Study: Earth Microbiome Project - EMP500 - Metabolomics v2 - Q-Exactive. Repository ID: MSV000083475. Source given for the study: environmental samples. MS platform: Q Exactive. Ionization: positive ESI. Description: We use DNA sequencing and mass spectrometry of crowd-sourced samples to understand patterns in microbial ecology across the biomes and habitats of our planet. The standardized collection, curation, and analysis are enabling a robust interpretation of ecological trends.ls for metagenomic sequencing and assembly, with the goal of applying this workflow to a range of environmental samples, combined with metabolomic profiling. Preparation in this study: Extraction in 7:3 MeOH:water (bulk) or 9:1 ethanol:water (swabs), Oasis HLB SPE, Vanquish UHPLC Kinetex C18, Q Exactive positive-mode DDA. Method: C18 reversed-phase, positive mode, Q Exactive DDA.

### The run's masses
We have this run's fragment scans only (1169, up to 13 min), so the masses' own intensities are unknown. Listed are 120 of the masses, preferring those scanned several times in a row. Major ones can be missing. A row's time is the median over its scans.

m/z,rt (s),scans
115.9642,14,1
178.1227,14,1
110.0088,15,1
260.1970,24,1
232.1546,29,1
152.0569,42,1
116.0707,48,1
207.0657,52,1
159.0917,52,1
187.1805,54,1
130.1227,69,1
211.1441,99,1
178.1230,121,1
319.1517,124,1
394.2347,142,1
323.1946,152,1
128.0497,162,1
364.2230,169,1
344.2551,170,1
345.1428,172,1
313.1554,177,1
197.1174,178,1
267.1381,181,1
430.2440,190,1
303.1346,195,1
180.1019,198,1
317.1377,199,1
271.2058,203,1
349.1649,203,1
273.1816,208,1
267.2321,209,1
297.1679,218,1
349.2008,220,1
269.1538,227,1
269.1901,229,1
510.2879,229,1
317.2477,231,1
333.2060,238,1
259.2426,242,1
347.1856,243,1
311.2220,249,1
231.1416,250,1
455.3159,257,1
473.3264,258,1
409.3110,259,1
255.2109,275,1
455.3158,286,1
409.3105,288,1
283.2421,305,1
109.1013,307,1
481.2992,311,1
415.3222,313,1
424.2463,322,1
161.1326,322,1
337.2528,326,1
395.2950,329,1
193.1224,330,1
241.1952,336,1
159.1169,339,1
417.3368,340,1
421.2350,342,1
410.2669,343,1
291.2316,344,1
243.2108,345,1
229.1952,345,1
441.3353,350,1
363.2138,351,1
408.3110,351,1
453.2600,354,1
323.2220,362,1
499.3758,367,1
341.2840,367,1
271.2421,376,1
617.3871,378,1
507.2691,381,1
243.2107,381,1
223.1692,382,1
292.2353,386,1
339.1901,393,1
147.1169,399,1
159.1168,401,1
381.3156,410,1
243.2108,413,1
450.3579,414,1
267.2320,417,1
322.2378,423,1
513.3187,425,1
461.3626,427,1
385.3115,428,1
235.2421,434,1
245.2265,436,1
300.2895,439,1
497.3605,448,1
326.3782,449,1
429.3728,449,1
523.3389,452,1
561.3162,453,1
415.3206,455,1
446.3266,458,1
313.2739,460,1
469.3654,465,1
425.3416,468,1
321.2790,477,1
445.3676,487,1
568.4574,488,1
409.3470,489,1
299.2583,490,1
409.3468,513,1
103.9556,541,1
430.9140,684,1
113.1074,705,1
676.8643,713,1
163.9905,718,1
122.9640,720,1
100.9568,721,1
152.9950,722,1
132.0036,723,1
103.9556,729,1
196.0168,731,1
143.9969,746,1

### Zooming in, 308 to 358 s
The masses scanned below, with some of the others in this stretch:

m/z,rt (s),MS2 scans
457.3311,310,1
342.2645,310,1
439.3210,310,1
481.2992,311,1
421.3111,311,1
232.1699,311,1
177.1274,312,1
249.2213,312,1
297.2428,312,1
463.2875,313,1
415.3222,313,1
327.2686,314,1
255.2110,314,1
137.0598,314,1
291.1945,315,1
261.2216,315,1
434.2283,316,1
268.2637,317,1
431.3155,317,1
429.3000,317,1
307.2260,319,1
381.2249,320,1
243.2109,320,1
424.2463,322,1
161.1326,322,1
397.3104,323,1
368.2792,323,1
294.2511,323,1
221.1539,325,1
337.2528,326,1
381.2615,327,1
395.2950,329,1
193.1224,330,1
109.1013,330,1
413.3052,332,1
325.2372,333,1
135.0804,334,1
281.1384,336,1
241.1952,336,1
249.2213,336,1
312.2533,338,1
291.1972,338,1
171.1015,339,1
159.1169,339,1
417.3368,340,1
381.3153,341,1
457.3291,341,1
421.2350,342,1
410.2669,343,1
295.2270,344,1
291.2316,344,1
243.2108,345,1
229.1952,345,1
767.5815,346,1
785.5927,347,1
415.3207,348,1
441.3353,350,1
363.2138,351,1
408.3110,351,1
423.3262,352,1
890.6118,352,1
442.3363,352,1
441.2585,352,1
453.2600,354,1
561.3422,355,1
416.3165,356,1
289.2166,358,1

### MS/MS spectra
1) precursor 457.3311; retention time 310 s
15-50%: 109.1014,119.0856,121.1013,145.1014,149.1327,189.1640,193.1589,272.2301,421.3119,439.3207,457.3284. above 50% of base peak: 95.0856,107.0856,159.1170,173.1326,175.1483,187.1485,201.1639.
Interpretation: Ion formula C29H45O4+; adduct and structure open. Likely class: Prenol lipids.
Structure candidates for C29H44O4 [M+H]+, most likely first:
- 30-Norhederagenin, C=C1CCC2(C(=O)O)CCC3(C)C(=CCC4C5(C)CCC(O)C(C)(CO)C5CCC43C)C2C1, p=0.09
- CC1=C2C3=CCC4C5(C)CC(O)C(O)C(C)C5CCC4(C)C3(C)CCC2(C(=O)O)CCC1C, p=0.05
- something else, p=0.86
Peak assignments:
- 457.3284 C29H45O4+ (precursor)
- 439.3207 C29H43O3+ (H2O lost)
- 201.1639 C15H21+
- 193.1589 C13H21O+
- 189.1640 C14H21+
- 187.1485 C14H19+
- 175.1483 C13H19+
- 173.1326 C13H17+
- 159.1170 C12H15+
- 149.1327 C11H17+
- 145.1014 C11H13+
- 119.0856 C9H11+
- 109.1014 C8H13+
- 107.0856 C8H11+
- 95.0856 C7H11+

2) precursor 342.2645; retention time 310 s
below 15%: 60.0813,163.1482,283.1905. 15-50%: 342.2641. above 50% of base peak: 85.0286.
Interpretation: [M+H]+ of CAR 12:1, C19H35NO4 (rule-based lipid annotation). The chain is known only by its carbons and double bonds.
Peak assignments:
- 342.2641 C19H36NO4+ (precursor)
- 283.1905 C16H27O4+ (C3H9N lost)
- 163.1482 C12H19+ (C7H17NO4 lost)
- 85.0286 C4H5O2+
- 60.0813 C3H10N+

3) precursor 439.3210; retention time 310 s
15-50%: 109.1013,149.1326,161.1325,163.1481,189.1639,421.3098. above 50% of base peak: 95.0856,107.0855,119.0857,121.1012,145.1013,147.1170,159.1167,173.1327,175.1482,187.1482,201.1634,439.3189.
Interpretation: Level 3: related to the [M+H]+ ion of a known compound, CC(=CCCC(C)C1CCC2(C)C3=CCC4C(C)(C)C(=O)CCC4(C)C3CCC12C)C(=O)O, with -CH4 (-16.0313 Da). Ion C29H43O3+, neutral C29H42O3. The scaffold is a hypothesis.
Peak assignments:
- 439.3189 C29H43O3+ (precursor)
- 421.3098 C29H41O2+ (H2O lost)
- 201.1634 C15H21+
- 189.1639 C14H21+
- 187.1482 C14H19+
- 175.1482 C13H19+
- 173.1327 C13H17+
- 163.1481 C12H19+
- 161.1325 C12H17+
- 159.1167 C12H15+
- 149.1326 C11H17+
- 147.1170 C11H15+
- 145.1013 C11H13+
- 119.0857 C9H11+
- 109.1013 C8H13+
- 107.0855 C8H11+
- 95.0856 C7H11+

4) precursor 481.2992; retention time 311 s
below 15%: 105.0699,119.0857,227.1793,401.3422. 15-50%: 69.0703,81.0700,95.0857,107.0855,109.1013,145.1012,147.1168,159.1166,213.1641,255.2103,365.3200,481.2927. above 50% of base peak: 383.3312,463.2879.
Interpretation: Ion C27H45O5S+, likely [M+H-2H2O]+ of C27H48O7S; structure open. Likely class: Steroids and steroid derivatives.
Structure candidates for C27H48O7S [M+H-2H2O]+, most likely first:
- CC(CCCC(C)C1CCC2C3C(O)CC4CC(O)CCC4(C)C3CC(O)C12C)COS(=O)(=O)O (in silico), p=0.10
- something else, p=0.90
Peak assignments:
- 463.2879 C27H43O4S+ (H2O lost)
- 401.3422 C27H45O2+ (SO3 lost)
- 383.3312 C27H43O+ (H2O4S lost)
- 255.2103 C19H27+
- 227.1793 C17H23+
- 213.1641 C16H21+
- 159.1166 C12H15+
- 147.1168 C11H15+
- 145.1012 C11H13+
- 119.0857 C9H11+
- 109.1013 C8H13+
- 107.0855 C8H11+
- 105.0699 C8H9+
- 95.0857 C7H11+
- 81.0700 C6H9+
- 69.0703 C5H9+

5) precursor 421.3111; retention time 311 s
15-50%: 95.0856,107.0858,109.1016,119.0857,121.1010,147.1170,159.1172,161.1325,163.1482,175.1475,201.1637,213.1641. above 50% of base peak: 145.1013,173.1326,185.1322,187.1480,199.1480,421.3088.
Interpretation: Elutes with scan 3, and together they fit one molecule, C29H42O3, as [M+H]+ there and [M+H-H2O]+ here. That would make the ion C29H41O2+.
Peak assignments:
- 421.3088 C29H41O2+ (precursor)
- 213.1641 C16H21+
- 201.1637 C15H21+
- 199.1480 C15H19+
- 187.1480 C14H19+
- 185.1322 C14H17+
- 175.1475 C13H19+
- 173.1326 C13H17+
- 163.1482 C12H19+
- 161.1325 C12H17+
- 159.1172 C12H15+
- 147.1170 C11H15+
- 145.1013 C11H13+
- 119.0857 C9H11+
- 109.1016 C8H13+
- 107.0858 C8H11+
- 95.0856 C7H11+

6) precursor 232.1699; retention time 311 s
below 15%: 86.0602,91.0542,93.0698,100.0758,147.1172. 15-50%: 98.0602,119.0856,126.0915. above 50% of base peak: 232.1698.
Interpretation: Ion formula C15H22NO+; adduct and structure open. Likely class: Benzene and substituted derivatives.
Peak assignments:
- 232.1698 C15H22NO+ (precursor)
- 147.1172 C11H15+ (C4H7NO lost)
- 126.0915 C7H12NO+ (C8H10 lost)
- 119.0856 C9H11+ (C6H11NO lost)
- 100.0758 C5H10NO+ (C10H12 lost)
- 98.0602 C5H8NO+ (C10H14 lost)
- 93.0698 C7H9+ (C8H13NO lost)
- 91.0542 C7H7+ (C8H15NO lost)
- 86.0602 C4H8NO+ (C11H14 lost)

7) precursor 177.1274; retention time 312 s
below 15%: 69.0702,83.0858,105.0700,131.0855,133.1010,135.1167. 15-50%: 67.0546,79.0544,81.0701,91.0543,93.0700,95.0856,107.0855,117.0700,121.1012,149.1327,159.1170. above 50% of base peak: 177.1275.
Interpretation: Ion formula C12H17O+; adduct and structure open.
Peak assignments:
- 177.1275 C12H17O+ (precursor)
- 159.1170 C12H15+ (H2O lost)
- 149.1327 C11H17+ (CO lost)
- 131.0855 C10H11+ (C2H6O lost)
- 117.0700 C9H9+ (C3H8O lost)
- 107.0855 C8H11+ (C4H6O lost)
- 105.0700 C8H9+ (C4H8O lost)
- 95.0856 C7H11+ (C5H6O lost)
- 93.0700 C7H9+ (C5H8O lost)
- 91.0543 C7H7+ (C5H10O lost)
- 83.0858 C6H11+ (C6H6O lost)
- 81.0701 C6H9+ (C6H8O lost)
- 79.0544 C6H7+ (C6H10O lost)
- 69.0702 C5H9+ (C7H8O lost)
- 67.0546 C5H7+ (C7H10O lost)

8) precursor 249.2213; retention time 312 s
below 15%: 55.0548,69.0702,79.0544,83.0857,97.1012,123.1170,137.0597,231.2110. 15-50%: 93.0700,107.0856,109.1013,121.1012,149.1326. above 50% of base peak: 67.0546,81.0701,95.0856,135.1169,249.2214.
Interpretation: Ion formula C17H29O+; adduct and structure open.
Peak assignments:
- 249.2214 C17H29O+ (precursor)
- 231.2110 C17H27+ (H2O lost)
- 149.1326 C11H17+ (C6H12O lost)
- 123.1170 C9H15+ (C8H14O lost)
- 109.1013 C8H13+ (C9H16O lost)
- 107.0856 C8H11+ (C9H18O lost)
- 97.1012 C7H13+ (C10H16O lost)
- 95.0856 C7H11+ (C10H18O lost)
- 93.0700 C7H9+ (C10H20O lost)
- 83.0857 C6H11+ (C11H18O lost)
- 81.0701 C6H9+ (C11H20O lost)
- 79.0544 C6H7+ (C11H22O lost)
- 69.0702 C5H9+ (C12H20O lost)
- 67.0546 C5H7+ (C12H22O lost)
- 55.0548 C4H7+ (C13H22O lost)

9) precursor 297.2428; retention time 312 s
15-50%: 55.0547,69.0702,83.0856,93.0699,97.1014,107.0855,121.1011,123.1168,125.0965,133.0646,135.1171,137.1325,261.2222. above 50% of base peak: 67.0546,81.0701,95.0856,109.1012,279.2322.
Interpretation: Ion formula C18H33O3+; adduct and structure open.
Peak assignments:
- 279.2322 C18H31O2+ (H2O lost)
- 261.2222 C18H29O+ (2 H2O lost)
- 137.1325 C10H17+ (C8H16O3 lost)
- 133.0646 C9H9O+
- 125.0965 C8H13O+ (C10H20O2 lost)
- 123.1168 C9H15+ (C9H18O3 lost)
- 109.1012 C8H13+ (C10H20O3 lost)
- 107.0855 C8H11+ (C10H22O3 lost)
- 97.1014 C7H13+
- 95.0856 C7H11+
- 93.0699 C7H9+
- 83.0856 C6H11+
- 81.0701 C6H9+
- 69.0702 C5H9+
- 67.0546 C5H7+
- 55.0547 C4H7+

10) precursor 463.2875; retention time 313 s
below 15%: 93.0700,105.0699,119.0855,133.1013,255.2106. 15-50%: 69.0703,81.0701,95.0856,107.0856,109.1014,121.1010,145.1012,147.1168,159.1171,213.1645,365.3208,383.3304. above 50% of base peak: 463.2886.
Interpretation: Ion C27H43O4S+, likely [M+H-2H2O]+ of C27H46O6S; structure open. Likely class: Steroids and steroid derivatives.
Peak assignments:
- 463.2886 C27H43O4S+ (precursor)
- 383.3304 C27H43O+ (SO3 lost)
- 365.3208 C27H41+ (H2O4S lost)
- 255.2106 C19H27+
- 213.1645 C16H21+
- 159.1171 C12H15+
- 147.1168 C11H15+
- 145.1012 C11H13+
- 119.0855 C9H11+
- 109.1014 C8H13+
- 107.0856 C8H11+
- 105.0699 C8H9+
- 95.0856 C7H11+
- 93.0700 C7H9+
- 81.0701 C6H9+
- 69.0703 C5H9+

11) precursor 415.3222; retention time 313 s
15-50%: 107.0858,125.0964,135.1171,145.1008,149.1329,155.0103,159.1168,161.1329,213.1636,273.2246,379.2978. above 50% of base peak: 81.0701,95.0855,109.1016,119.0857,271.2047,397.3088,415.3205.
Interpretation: Ion C27H43O3+, likely [M+H]+ of C27H42O3; structure open. This scan alone may not settle the call.
Structure candidates for C27H42O3 [M+H]+, most likely first:
- Smilagenone, CC1CCC2(OC1)OC1CC3C4CCC5CC(=O)CCC5(C)C4CCC3(C)C1C2C, p=0.25
- CC1CCC2(OC1)OC1C(=O)C3C4CCC5CCCCC5(C)C4CCC3(C)C1C2C, p=0.05
- CC1CCC2(OC1)OC1CC3C4CC(O)C5CC=CCC5(C)C4CCC3(C)C1C2C, p=0.04
- CC1CCC2(OC1)OC1CC3C4CCC5CCCCC5(C)C4C(=O)CC3(C)C1C2C, p=0.03
- something else, p=0.63
Peak assignments:
- 415.3205 C27H43O3+ (precursor)
- 213.1636 C16H21+
- 161.1329 C12H17+
- 159.1168 C12H15+
- 149.1329 C11H17+
- 145.1008 C11H13+
- 125.0964 C8H13O+
- 119.0857 C9H11+
- 109.1016 C8H13+
- 107.0858 C8H11+
- 95.0855 C7H11+
- 81.0701 C6H9+

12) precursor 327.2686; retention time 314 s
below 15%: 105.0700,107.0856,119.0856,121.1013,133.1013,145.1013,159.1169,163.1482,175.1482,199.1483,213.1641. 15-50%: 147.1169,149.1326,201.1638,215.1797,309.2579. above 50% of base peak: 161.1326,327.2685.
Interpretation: Ion formula C23H35O+; adduct and structure open. Likely class: Steroids and steroid derivatives.
Structure candidates for C23H34O [M+H]+, most likely first:
- C=C1C=CCC23CCC4C(CCC5CC(O)CCC54C)C2CCC13, p=0.07
- C#CC(C)C1CCC2C3CC=C4CC(O)CCC4(C)C3CCC12C, p=0.06
- CC1CC(O)CC2CCC3=C4CCC5CCCCC5C4=CCC3C12, p=0.03
- something else, p=0.84
Peak assignments:
- 327.2685 C23H35O+ (precursor)
- 309.2579 C23H33+ (H2O lost)
- 215.1797 C16H23+ (C7H12O lost)
- 213.1641 C16H21+ (C7H14O lost)
- 201.1638 C15H21+ (C8H14O lost)
- 199.1483 C15H19+ (C8H16O lost)
- 175.1482 C13H19+ (C10H16O lost)
- 163.1482 C12H19+ (C11H16O lost)
- 161.1326 C12H17+ (C11H18O lost)
- 159.1169 C12H15+ (C11H20O lost)
- 149.1326 C11H17+ (C12H18O lost)
- 147.1169 C11H15+ (C12H20O lost)
- 145.1013 C11H13+ (C12H22O lost)
- 119.0856 C9H11+
- 107.0856 C8H11+
- 105.0700 C8H9+

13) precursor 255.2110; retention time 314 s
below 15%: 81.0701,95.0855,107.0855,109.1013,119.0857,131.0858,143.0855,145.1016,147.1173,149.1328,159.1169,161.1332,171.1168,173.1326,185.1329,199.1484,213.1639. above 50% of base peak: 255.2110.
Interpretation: Ion formula C19H27+; adduct and structure open.
Peak assignments:
- 255.2110 C19H27+ (precursor)
- 213.1639 C16H21+ (C3H6 lost)
- 199.1484 C15H19+ (C4H8 lost)
- 185.1329 C14H17+ (C5H10 lost)
- 173.1326 C13H17+ (C6H10 lost)
- 171.1168 C13H15+ (C6H12 lost)
- 161.1332 C12H17+ (C7H10 lost)
- 159.1169 C12H15+ (C7H12 lost)
- 149.1328 C11H17+ (C8H10 lost)
- 147.1173 C11H15+ (C8H12 lost)
- 145.1016 C11H13+ (C8H14 lost)
- 143.0855 C11H11+ (C8H16 lost)
- 131.0858 C10H11+ (C9H16 lost)
- 119.0857 C9H11+ (C10H16 lost)
- 109.1013 C8H13+ (C11H14 lost)
- 107.0855 C8H11+ (C11H16 lost)
- 95.0855 C7H11+ (C12H16 lost)
- 81.0701 C6H9+ (C13H18 lost)

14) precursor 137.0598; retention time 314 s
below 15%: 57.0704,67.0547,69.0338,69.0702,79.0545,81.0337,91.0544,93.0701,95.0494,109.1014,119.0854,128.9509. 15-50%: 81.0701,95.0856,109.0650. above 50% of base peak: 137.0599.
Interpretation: Ion C8H9O2+, likely [M+H]+ of C8H8O2; structure open.
Peak assignments:
- 137.0599 C8H9O2+ (precursor)
- 109.0650 C7H9O+ (CO lost)
- 95.0494 C6H7O+ (C2H2O lost)
- 93.0701 C7H9+ (CO2 lost)
- 91.0544 C7H7+ (CH2O2 lost)
- 81.0701 C6H9+ (C2O2 lost)
- 81.0337 C5H5O+ (C3H4O lost)
- 79.0545 C6H7+ (C2H2O2 lost)
- 69.0338 C4H5O+ (C4H4O lost)
- 67.0547 C5H7+ (C3H2O2 lost)

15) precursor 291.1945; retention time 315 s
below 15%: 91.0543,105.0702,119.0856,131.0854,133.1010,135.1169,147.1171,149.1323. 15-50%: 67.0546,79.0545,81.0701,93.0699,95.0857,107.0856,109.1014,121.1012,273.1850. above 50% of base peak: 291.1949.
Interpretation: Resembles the [M+H]+ spectrum of FA 18:4 (m/z 277.2162); the precursor differs by +O -H2. Ion C18H27O3+, neutral C18H26O3. Most simply CH2 oxidized to a carbonyl, position undetermined. Treat the relationship as a lead only.
Peak assignments:
- 291.1949 C18H27O3+ (precursor)
- 273.1850 C18H25O2+ (H2O lost)
- 149.1323 C11H17+ (C7H10O3 lost)
- 147.1171 C11H15+ (C7H12O3 lost)
- 131.0854 C10H11+ (C8H16O3 lost)
- 119.0856 C9H11+ (C9H16O3 lost)
- 109.1014 C8H13+ (C10H14O3 lost)
- 107.0856 C8H11+ (C10H16O3 lost)
- 105.0702 C8H9+ (C10H18O3 lost)
- 95.0857 C7H11+ (C11H16O3 lost)
- 93.0699 C7H9+ (C11H18O3 lost)
- 91.0543 C7H7+
- 81.0701 C6H9+
- 79.0545 C6H7+
- 67.0546 C5H7+

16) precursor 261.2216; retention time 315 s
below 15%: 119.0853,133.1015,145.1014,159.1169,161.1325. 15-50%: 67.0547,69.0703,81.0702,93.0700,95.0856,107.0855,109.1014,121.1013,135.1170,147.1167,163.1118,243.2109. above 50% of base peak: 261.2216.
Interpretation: Ion formula C18H29O+; adduct and structure open. Likely class: Fatty Acyls.
Peak assignments:
- 261.2216 C18H29O+ (precursor)
- 243.2109 C18H27+ (H2O lost)
- 163.1118 C11H15O+ (C7H14 lost)
- 161.1325 C12H17+ (C6H12O lost)
- 159.1169 C12H15+ (C6H14O lost)
- 147.1167 C11H15+ (C7H14O lost)
- 145.1014 C11H13+ (C7H16O lost)
- 119.0853 C9H11+ (C9H18O lost)
- 109.1014 C8H13+ (C10H16O lost)
- 107.0855 C8H11+ (C10H18O lost)
- 95.0856 C7H11+ (C11H18O lost)
- 93.0700 C7H9+ (C11H20O lost)
- 81.0702 C6H9+ (C12H20O lost)
- 69.0703 C5H9+ (C13H20O lost)
- 67.0547 C5H7+ (C13H22O lost)

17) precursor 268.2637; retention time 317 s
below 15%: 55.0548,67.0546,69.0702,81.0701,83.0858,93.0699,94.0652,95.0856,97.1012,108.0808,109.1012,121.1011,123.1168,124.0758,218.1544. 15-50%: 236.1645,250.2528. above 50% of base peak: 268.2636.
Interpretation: Tentative composition C17H34NO+.
Peak assignments:
- 268.2636 C17H34NO+ (precursor)
- 250.2528 C17H32N+ (H2O lost)
- 123.1168 C9H15+ (C8H19NO lost)
- 109.1012 C8H13+ (C9H21NO lost)
- 108.0808 C7H10N+
- 97.1012 C7H13+ (C10H21NO lost)
- 95.0856 C7H11+ (C10H23NO lost)
- 94.0652 C6H8N+
- 93.0699 C7H9+
- 83.0858 C6H11+ (C11H23NO lost)
- 81.0701 C6H9+ (C11H25NO lost)
- 69.0702 C5H9+ (C12H25NO lost)
- 67.0546 C5H7+
- 55.0548 C4H7+

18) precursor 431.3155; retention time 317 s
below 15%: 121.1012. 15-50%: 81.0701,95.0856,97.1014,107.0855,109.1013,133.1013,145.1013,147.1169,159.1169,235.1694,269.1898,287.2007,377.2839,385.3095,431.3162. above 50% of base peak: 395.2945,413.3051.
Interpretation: Ion formula C27H43O4+; adduct and structure open. Likely class: Steroids and steroid derivatives.
Peak assignments:
- 431.3162 C27H43O4+ (precursor)
- 413.3051 C27H41O3+ (H2O lost)
- 395.2945 C27H39O2+ (2 H2O lost)
- 385.3095 C26H41O2+ (CH2O2 lost)
- 377.2839 C27H37O+ (3 H2O lost)
- 287.2007 C19H27O2+ (C8H16O2 lost)
- 269.1898 C19H25O+ (C8H18O3 lost)
- 235.1694 C15H23O2+ (C12H20O2 lost)
- 159.1169 C12H15+
- 147.1169 C11H15+
- 145.1013 C11H13+
- 109.1013 C8H13+
- 107.0855 C8H11+
- 97.1014 C7H13+
- 95.0856 C7H11+
- 81.0701 C6H9+

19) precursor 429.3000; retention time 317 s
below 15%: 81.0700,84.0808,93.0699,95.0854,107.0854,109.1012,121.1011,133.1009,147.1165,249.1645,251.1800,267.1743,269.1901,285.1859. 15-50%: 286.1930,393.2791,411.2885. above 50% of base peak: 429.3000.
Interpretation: Formula only (level 4): ion C27H41O4+; adduct uncertain.
Peak assignments:
- 429.3000 C27H41O4+ (precursor)
- 411.2885 C27H39O3+ (H2O lost)
- 393.2791 C27H37O2+ (2 H2O lost)
- 286.1930 C19H26O2+•
- 285.1859 C19H25O2+ (C8H16O2 lost)
- 269.1901 C19H25O+ (C8H16O3 lost)
- 267.1743 C19H23O+ (C8H18O3 lost)
- 251.1800 C19H23+ (C8H18O4 lost)
- 147.1165 C11H15+
- 109.1012 C8H13+
- 107.0854 C8H11+
- 95.0854 C7H11+
- 93.0699 C7H9+
- 81.0700 C6H9+

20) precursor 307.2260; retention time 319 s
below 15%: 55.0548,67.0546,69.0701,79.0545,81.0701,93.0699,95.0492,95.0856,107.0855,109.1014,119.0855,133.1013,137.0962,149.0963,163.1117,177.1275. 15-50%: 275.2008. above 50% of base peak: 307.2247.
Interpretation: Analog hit: FA 18:3;O2 | [M+H-H2O]+ | delta +14.0157 | +CH2. That gives C19H31O3+. Probably one more CH2 (methylated form or homolog); the site is not known. Treat the relationship as a lead only.
Peak assignments:
- 307.2247 C19H31O3+ (precursor)
- 275.2008 C18H27O2+ (CH4O lost)
- 177.1275 C12H17O+ (C7H14O2 lost)
- 163.1117 C11H15O+ (C8H16O2 lost)
- 149.0963 C10H13O+ (C9H18O2 lost)
- 137.0962 C9H13O+ (C10H18O2 lost)
- 119.0855 C9H11+ (C10H20O3 lost)
- 109.1014 C8H13+ (C11H18O3 lost)
- 107.0855 C8H11+
- 95.0856 C7H11+
- 95.0492 C6H7O+
- 93.0699 C7H9+
- 81.0701 C6H9+
- 79.0545 C6H7+
- 69.0701 C5H9+
- 67.0546 C5H7+
- 55.0548 C4H7+

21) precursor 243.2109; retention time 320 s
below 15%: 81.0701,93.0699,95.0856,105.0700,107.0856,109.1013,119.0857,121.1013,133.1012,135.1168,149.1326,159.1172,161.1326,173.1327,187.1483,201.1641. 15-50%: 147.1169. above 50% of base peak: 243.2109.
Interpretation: Ion formula C18H27+; adduct and structure open.
Peak assignments:
- 243.2109 C18H27+ (precursor)
- 201.1641 C15H21+ (C3H6 lost)
- 187.1483 C14H19+ (C4H8 lost)
- 173.1327 C13H17+ (C5H10 lost)
- 161.1326 C12H17+ (C6H10 lost)
- 159.1172 C12H15+ (C6H12 lost)
- 149.1326 C11H17+ (C7H10 lost)
- 147.1169 C11H15+ (C7H12 lost)
- 119.0857 C9H11+ (C9H16 lost)
- 109.1013 C8H13+ (C10H14 lost)
- 107.0856 C8H11+ (C10H16 lost)
- 105.0700 C8H9+ (C10H18 lost)
- 95.0856 C7H11+ (C11H16 lost)
- 93.0699 C7H9+ (C11H18 lost)
- 81.0701 C6H9+ (C12H18 lost)

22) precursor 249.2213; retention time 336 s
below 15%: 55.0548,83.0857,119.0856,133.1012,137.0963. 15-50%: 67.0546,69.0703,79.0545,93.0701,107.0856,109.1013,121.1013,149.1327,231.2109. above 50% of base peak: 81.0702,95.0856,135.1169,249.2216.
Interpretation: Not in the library, but it fragments like FA 18:4 offset by -27.9949 = -CO. Likely C17H28O, observed as [M+H]+.
Peak assignments:
- 249.2216 C17H29O+ (precursor)
- 231.2109 C17H27+ (H2O lost)
- 149.1327 C11H17+ (C6H12O lost)
- 119.0856 C9H11+ (C8H18O lost)
- 109.1013 C8H13+ (C9H16O lost)
- 107.0856 C8H11+ (C9H18O lost)
- 95.0856 C7H11+ (C10H18O lost)
- 93.0701 C7H9+ (C10H20O lost)
- 83.0857 C6H11+ (C11H18O lost)
- 81.0702 C6H9+ (C11H20O lost)
- 79.0545 C6H7+ (C11H22O lost)
- 69.0703 C5H9+ (C12H20O lost)
- 67.0546 C5H7+ (C12H22O lost)
- 55.0548 C4H7+ (C13H22O lost)

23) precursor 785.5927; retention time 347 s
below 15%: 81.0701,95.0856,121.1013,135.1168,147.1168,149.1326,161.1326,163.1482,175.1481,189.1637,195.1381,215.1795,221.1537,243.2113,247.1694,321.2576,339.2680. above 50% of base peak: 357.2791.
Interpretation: Ion formula C48H81O8+; adduct and structure open. Likely class: Steroids and steroid derivatives.
Peak assignments:
- 357.2791 C24H37O2+
- 339.2680 C24H35O+
- 321.2576 C24H33+
- 247.1694 C16H23O2+
- 243.2113 C18H27+
- 221.1537 C14H21O2+
- 215.1795 C16H23+
- 195.1381 C12H19O2+
- 189.1637 C14H21+
- 175.1481 C13H19+
- 163.1482 C12H19+
- 161.1326 C12H17+
- 149.1326 C11H17+
- 147.1168 C11H15+
- 95.0856 C7H11+
- 81.0701 C6H9+

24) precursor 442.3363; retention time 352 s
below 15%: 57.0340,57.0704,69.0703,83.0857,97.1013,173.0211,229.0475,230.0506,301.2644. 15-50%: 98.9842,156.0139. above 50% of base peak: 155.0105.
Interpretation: Small ions: 97.1013 C7H13+, 83.0857 C6H11+, 69.0703 C5H9+, 57.0340 C3H5O+. No confident formula. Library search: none.

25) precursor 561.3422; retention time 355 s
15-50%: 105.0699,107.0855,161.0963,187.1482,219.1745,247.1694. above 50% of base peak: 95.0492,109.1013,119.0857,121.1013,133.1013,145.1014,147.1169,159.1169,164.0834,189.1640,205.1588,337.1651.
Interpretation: Ion formula C32H49O8+; adduct and structure open.
Structure candidates, most likely first:
- Cochlioquinol iii, CCC(C)C(O)C(C)C1=C(CC(C)=O)C(=O)C2=C(OC3(C)CCC4OC(C(C)(C)O)CCC4(C)C3C2O)C1(O)OC as [M+H-H2O]+, p=0.08
- CC(=O)OC1CC2C3(C)CCC(OC(=O)CC(=O)O)C(C)(C)C3CCC2(C)C2(C)CCC(C3(C)CCC(=O)O3)C12 as [M+H]+, p=0.03
- something else, p=0.89
Peak assignments:
- 337.1651 C18H25O6+
- 247.1694 C16H23O2+
- 219.1745 C15H23O+
- 205.1588 C14H21O+
- 189.1640 C14H21+
- 187.1482 C14H19+
- 164.0834 C10H12O2+•
- 161.0963 C11H13O+
- 159.1169 C12H15+
- 147.1169 C11H15+
- 145.1014 C11H13+
- 119.0857 C9H11+
- 109.1013 C8H13+
- 107.0855 C8H11+
- 105.0699 C8H9+
- 95.0492 C6H7O+

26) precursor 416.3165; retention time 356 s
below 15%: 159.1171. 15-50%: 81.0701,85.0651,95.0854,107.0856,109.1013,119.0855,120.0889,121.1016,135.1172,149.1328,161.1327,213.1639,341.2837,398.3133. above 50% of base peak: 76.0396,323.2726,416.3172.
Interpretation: Ion formula C26H42NO3+; adduct and structure open. Likely class: Steroids and steroid derivatives.
Peak assignments:
- 416.3172 C26H42NO3+ (precursor)
- 341.2837 C24H37O+ (C2H5NO2 lost)
- 323.2726 C24H35+ (C2H7NO3 lost)
- 213.1639 C16H21+
- 161.1327 C12H17+
- 159.1171 C12H15+
- 149.1328 C11H17+
- 119.0855 C9H11+
- 109.1013 C8H13+
- 107.0856 C8H11+
- 95.0854 C7H11+
- 85.0651 C5H9O+
- 81.0701 C6H9+
- 76.0396 C2H6NO2+

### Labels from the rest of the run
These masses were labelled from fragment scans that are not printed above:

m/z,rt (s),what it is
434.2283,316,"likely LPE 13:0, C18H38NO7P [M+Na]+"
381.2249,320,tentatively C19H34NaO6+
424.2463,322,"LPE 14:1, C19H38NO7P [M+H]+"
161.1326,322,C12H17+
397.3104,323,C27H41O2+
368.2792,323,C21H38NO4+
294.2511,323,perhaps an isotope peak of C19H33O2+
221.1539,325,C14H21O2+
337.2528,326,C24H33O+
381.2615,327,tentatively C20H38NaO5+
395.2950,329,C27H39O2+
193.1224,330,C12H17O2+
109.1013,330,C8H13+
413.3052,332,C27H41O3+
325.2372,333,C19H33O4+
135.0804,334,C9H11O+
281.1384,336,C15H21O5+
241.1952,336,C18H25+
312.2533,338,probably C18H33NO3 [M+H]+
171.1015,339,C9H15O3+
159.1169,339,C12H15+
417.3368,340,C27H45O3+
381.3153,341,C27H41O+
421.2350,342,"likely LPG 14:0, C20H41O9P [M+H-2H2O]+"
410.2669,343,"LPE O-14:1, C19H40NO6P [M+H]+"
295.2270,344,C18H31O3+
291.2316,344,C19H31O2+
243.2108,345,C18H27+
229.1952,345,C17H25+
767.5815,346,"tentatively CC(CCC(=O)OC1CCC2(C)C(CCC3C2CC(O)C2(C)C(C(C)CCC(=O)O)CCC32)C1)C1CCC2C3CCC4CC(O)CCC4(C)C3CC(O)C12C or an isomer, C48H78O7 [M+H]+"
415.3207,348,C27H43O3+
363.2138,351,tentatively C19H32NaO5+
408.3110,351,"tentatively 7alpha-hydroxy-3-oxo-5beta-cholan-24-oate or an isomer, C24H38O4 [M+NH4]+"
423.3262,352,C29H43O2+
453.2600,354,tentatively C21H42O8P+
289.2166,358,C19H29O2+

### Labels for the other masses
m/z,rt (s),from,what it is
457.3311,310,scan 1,C29H45O4+
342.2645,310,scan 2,"CAR 12:1, C19H35NO4 [M+H]+"
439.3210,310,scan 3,probably C29H42O3 [M+H]+
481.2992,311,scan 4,probably C27H48O7S [M+H-2H2O]+
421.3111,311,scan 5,C29H41O2+
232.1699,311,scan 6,C15H22NO+
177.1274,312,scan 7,C12H17O+
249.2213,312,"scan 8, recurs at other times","C17H29O+ (perhaps background, or a peak's tail)"
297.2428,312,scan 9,C18H33O3+
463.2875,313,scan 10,probably C27H46O6S [M+H-2H2O]+
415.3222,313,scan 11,probably C27H42O3 [M+H]+
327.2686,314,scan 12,C23H35O+
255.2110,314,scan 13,C19H27+
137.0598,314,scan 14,probably C8H8O2 [M+H]+
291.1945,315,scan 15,probably C18H26O3 [M+H]+
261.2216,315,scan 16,C18H29O+
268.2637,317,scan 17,tentatively C17H34NO+
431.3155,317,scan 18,C27H43O4+
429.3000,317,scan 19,C27H41O4+
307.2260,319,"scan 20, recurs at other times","C19H31O3+ (perhaps background, or a peak's tail)"
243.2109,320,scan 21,C18H27+
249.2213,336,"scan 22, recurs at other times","probably C17H28O [M+H]+ (perhaps background, or a peak's tail)"
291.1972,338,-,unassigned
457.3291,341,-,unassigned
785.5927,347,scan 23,C48H81O8+
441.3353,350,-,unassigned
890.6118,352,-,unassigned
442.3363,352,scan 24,unassigned
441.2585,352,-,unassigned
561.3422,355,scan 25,C32H49O8+
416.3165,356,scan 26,C26H42NO3+